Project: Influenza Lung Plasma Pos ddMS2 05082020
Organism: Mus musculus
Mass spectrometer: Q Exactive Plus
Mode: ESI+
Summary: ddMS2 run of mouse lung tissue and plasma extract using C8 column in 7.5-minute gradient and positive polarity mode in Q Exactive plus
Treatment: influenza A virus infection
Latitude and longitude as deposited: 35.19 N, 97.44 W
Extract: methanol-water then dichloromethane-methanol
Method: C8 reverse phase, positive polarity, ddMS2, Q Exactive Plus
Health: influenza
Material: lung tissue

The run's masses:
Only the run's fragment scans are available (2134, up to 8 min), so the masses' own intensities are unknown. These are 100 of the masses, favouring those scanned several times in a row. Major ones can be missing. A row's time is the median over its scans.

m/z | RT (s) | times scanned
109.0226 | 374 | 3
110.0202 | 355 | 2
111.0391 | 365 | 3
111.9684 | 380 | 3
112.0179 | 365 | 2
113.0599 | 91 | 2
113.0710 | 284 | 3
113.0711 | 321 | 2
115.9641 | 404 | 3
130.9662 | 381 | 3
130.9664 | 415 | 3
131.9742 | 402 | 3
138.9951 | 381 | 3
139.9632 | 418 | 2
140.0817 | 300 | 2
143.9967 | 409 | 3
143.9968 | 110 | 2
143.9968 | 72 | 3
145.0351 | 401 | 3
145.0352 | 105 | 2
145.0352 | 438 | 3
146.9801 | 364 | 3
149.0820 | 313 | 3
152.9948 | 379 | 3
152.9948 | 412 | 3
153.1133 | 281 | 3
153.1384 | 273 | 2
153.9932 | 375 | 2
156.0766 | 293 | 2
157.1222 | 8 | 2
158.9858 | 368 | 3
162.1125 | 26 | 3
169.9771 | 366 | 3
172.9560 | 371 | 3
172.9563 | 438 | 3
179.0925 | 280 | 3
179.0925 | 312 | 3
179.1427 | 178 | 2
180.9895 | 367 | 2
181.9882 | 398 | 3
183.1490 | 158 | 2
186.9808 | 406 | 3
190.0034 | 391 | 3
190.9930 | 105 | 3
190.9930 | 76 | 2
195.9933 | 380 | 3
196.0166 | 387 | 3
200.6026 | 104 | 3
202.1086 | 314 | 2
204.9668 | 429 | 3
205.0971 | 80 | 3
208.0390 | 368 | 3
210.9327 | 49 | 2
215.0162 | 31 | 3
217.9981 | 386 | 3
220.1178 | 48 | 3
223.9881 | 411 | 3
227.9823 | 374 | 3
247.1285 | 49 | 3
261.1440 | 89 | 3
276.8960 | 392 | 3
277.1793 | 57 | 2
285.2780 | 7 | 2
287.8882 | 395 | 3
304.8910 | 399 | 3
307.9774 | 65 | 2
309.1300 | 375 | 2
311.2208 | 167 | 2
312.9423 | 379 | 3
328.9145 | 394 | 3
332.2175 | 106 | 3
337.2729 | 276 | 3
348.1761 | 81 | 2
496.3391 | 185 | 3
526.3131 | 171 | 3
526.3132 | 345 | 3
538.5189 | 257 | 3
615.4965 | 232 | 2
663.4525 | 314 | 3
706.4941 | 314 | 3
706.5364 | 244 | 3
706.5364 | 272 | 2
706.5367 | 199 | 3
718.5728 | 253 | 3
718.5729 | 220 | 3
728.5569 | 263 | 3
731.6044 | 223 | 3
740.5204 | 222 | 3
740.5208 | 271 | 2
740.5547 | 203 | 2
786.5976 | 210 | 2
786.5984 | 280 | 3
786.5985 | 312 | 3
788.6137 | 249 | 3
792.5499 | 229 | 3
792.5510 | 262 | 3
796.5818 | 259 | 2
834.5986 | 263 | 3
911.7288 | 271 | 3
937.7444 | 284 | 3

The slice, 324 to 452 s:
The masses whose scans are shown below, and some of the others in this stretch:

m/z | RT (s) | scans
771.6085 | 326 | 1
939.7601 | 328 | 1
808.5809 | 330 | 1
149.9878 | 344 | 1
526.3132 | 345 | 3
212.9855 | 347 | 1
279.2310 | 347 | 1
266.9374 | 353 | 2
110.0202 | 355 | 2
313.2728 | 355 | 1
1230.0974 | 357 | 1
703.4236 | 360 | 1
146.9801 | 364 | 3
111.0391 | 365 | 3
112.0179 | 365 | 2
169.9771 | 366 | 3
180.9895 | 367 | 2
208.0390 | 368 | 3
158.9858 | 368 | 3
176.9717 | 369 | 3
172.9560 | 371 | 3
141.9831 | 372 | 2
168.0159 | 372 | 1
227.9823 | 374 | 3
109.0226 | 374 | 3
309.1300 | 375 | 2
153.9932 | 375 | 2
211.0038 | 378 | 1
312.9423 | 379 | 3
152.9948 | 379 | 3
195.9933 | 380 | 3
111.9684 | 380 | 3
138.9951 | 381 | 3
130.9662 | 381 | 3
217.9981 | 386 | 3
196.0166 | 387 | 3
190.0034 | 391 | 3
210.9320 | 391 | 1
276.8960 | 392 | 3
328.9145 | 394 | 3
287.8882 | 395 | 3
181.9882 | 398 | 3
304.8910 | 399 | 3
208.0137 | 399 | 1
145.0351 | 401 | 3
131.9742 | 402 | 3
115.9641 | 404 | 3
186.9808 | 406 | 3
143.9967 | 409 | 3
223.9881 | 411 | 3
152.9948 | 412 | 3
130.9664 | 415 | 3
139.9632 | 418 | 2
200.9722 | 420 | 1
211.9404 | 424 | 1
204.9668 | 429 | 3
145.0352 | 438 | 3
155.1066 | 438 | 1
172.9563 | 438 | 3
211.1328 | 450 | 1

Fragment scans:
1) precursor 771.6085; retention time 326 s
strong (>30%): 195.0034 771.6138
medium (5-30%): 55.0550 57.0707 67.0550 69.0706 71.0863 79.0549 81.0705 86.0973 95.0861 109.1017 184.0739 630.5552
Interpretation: By mass alone: 109.1017 C8H13+, 95.0861 C7H11+, 86.0973 C5H12N+, 81.0705 C6H9+, 79.0549 C6H7+, 71.0863 C5H11+, 69.0706 C5H9+, 67.0550 C5H7+, 57.0707 C4H9+, 55.0550 C4H7+.

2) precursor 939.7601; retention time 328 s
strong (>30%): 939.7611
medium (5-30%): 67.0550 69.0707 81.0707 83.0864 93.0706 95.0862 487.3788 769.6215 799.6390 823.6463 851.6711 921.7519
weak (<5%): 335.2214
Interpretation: Ion formula probably C54H103N2O10+.
Fragment ions:
- 67.0550 C5H7+
- 69.0707 C5H9+
- 81.0707 C6H9+
- 83.0864 C6H11+
- 93.0706 C7H9+
- 95.0862 C7H11+
- 487.3788 C31H51O4+
- 769.6215 C45H85O9+ (C9H18N2O lost)
- 823.6463 C47H87N2O9+ (C7H16O lost)
- 921.7519 C54H101N2O9+ (H2O lost)
- 939.7611 C54H103N2O10+ (precursor)

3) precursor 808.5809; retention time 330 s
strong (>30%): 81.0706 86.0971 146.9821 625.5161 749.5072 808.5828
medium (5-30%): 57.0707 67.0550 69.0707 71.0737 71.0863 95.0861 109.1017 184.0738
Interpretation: C44H84NNaO8P+; most likely C44H84NO8P as [M+Na]+. No structure assigned. Class: Glycerophospholipids.
Fragment ions:
- 57.0707 C4H9+
- 67.0550 C5H7+
- 69.0707 C5H9+
- 71.0863 C5H11+
- 81.0706 C6H9+
- 86.0971 C5H12N+
- 95.0861 C7H11+
- 109.1017 C8H13+
- 146.9821 C2H5NaO4P+
- 808.5828 C44H84NNaO8P+ (precursor)

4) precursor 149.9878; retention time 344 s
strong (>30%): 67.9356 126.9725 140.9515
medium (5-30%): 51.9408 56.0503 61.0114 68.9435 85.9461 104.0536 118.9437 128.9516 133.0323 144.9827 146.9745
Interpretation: Reads as inorganic or metal-containing ion.

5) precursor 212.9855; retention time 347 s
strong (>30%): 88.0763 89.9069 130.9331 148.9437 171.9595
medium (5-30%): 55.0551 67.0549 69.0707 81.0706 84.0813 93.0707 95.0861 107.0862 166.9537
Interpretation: Unassigned.

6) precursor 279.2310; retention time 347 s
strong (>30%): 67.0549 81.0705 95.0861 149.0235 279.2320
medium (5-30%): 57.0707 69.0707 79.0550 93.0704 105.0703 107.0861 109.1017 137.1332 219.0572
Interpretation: Ion formula C18H31O2+; adduct and structure open.
Fragment ions:
- 57.0707 C4H9+
- 67.0549 C5H7+
- 69.0707 C5H9+
- 79.0550 C6H7+
- 81.0705 C6H9+ (C12H22O2 lost)
- 93.0704 C7H9+ (C11H22O2 lost)
- 95.0861 C7H11+ (C11H20O2 lost)
- 105.0703 C8H9+ (C10H22O2 lost)
- 107.0861 C8H11+ (C10H20O2 lost)
- 109.1017 C8H13+ (C10H18O2 lost)
- 137.1332 C10H17+ (C8H14O2 lost)
- 279.2320 C18H31O2+ (precursor)

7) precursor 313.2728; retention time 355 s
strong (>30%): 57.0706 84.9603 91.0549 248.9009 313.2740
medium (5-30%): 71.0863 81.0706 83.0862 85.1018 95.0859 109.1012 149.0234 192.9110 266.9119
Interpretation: A weak lead: MG 16:0, C19H38O4, [M+H-H2O]+.
Fragment ions:
- 57.0706 C4H9+
- 71.0863 C5H11+
- 81.0706 C6H9+
- 83.0862 C6H11+
- 85.1018 C6H13+
- 91.0549 C7H7+
- 95.0859 C7H11+
- 109.1012 C8H13+
- 313.2740 C19H37O3+ (precursor)

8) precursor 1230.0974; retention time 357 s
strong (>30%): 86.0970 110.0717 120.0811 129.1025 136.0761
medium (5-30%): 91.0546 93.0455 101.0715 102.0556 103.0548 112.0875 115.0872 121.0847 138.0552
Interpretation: By mass alone: 120.0811 C8H10N+, 115.0872 C5H11N2O+, 112.0875 C5H10N3+, 110.0717 C5H8N3+, 103.0548 C8H7+, 102.0556 C4H8NO2+, 101.0715 C4H9N2O+, 93.0455 C5H5N2+, 91.0546 C7H7+, 86.0970 C5H12N+.

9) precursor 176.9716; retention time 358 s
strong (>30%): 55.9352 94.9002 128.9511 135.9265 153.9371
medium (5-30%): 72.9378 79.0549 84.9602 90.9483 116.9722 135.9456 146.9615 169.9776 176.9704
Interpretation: Reads as inorganic or metal-containing ion.

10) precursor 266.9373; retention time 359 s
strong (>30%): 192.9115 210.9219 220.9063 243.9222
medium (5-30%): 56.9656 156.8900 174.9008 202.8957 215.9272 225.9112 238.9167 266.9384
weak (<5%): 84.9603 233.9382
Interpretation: Reads as inorganic or metal-containing ion.

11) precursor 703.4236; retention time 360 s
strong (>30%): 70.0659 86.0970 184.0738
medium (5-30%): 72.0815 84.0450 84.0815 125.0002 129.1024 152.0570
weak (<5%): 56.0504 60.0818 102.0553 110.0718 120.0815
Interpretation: By mass alone: 86.0970 C5H12N+, 84.0815 C5H10N+, 84.0450 C4H6NO+, 72.0815 C4H10N+, 70.0659 C4H8N+.

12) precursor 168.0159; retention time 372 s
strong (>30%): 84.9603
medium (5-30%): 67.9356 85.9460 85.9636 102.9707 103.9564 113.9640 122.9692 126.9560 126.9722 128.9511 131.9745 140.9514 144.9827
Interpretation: Reads as inorganic or metal-containing ion.

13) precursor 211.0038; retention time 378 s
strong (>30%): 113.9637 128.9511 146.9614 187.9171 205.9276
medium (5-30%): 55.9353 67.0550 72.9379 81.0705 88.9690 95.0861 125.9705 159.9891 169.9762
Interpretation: Reads as inorganic or metal-containing ion.

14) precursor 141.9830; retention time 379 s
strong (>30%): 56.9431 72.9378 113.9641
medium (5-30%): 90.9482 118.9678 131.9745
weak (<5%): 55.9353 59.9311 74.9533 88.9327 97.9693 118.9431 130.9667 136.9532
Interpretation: Reads as inorganic or metal-containing ion.

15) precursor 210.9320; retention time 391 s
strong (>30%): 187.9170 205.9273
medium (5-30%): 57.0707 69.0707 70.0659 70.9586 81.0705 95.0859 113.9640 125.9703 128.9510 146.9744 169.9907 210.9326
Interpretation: Likely iron adduct ion: FeC7H2NO2Na+.

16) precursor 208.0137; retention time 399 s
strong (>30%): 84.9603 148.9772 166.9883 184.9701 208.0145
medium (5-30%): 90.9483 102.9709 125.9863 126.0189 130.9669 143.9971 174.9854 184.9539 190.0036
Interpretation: Reads as inorganic or metal-containing ion.

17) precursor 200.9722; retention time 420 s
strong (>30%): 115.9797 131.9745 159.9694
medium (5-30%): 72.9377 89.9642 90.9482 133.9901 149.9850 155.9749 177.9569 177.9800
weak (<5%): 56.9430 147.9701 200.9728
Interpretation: Reads as inorganic or metal-containing ion.

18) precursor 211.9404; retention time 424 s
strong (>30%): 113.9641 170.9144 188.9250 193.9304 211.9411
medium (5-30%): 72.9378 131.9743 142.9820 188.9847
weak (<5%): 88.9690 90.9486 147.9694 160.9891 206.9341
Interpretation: Reads as inorganic or metal-containing ion.

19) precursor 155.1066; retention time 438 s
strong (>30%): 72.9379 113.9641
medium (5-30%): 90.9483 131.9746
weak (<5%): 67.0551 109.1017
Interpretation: Ion formula probably C9H15O2+. The call may need more than this one scan. Some main peaks are unassigned, so the spectrum may be mixed.

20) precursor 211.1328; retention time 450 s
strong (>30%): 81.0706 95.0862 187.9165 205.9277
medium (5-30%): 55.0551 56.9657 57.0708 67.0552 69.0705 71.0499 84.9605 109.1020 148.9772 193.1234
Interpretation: Mass differences fit H2O to 193.1234. By mass alone: 109.1020 C8H13+, 95.0862 C7H11+, 81.0706 C6H9+, 71.0499 C4H7O+, 69.0705 C5H9+, 67.0552 C5H7+, 57.0708 C4H9+, 55.0551 C4H7+.

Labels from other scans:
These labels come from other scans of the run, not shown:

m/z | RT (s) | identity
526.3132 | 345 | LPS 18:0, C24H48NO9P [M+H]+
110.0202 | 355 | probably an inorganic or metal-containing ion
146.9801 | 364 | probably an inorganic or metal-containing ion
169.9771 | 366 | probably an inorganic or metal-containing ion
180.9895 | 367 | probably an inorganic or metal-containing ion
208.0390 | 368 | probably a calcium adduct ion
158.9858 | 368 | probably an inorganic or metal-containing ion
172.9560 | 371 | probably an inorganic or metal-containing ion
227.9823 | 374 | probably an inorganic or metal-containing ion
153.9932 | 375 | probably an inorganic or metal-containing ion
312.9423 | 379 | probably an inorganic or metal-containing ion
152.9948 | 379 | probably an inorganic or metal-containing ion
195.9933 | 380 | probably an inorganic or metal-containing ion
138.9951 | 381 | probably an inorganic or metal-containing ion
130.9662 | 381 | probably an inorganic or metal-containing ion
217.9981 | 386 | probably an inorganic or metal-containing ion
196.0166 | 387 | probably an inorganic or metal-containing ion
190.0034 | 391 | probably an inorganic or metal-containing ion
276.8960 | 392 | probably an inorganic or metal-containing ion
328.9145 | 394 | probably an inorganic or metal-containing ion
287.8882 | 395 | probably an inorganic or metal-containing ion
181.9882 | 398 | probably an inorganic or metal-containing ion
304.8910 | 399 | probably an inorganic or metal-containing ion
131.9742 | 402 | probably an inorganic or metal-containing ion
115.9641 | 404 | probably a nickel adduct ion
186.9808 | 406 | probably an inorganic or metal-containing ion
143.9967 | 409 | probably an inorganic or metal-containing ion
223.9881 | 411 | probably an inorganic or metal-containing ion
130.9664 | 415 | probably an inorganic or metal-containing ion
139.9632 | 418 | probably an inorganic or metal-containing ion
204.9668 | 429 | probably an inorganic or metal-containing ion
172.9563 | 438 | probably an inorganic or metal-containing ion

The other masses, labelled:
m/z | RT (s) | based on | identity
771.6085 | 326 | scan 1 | not assigned
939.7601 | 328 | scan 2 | tentatively C54H103N2O10+
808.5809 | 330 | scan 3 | probably C44H84NO8P [M+Na]+
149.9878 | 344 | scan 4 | probably an inorganic or metal-containing ion
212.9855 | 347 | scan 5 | not assigned
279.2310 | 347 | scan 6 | C18H31O2+
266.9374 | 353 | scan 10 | probably an inorganic or metal-containing ion
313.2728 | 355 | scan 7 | tentatively MG 16:0, C19H38O4 [M+H-H2O]+
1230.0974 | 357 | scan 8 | not assigned
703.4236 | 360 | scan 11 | not assigned
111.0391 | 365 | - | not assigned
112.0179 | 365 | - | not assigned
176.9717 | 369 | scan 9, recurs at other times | probably an inorganic or metal-containing ion (perhaps background, or a peak's tail)
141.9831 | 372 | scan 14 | probably an inorganic or metal-containing ion
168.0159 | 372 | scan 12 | probably an inorganic or metal-containing ion
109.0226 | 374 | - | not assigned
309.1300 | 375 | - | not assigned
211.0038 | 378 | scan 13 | probably an inorganic or metal-containing ion
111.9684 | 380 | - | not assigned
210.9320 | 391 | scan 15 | probably an iron adduct ion
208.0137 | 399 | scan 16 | probably an inorganic or metal-containing ion
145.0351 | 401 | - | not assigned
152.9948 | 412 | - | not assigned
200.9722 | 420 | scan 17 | probably an inorganic or metal-containing ion
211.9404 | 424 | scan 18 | probably an inorganic or metal-containing ion
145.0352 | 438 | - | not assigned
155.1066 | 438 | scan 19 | tentatively C9H15O2+ (the spectrum may be mixed)
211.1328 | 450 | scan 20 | not assigned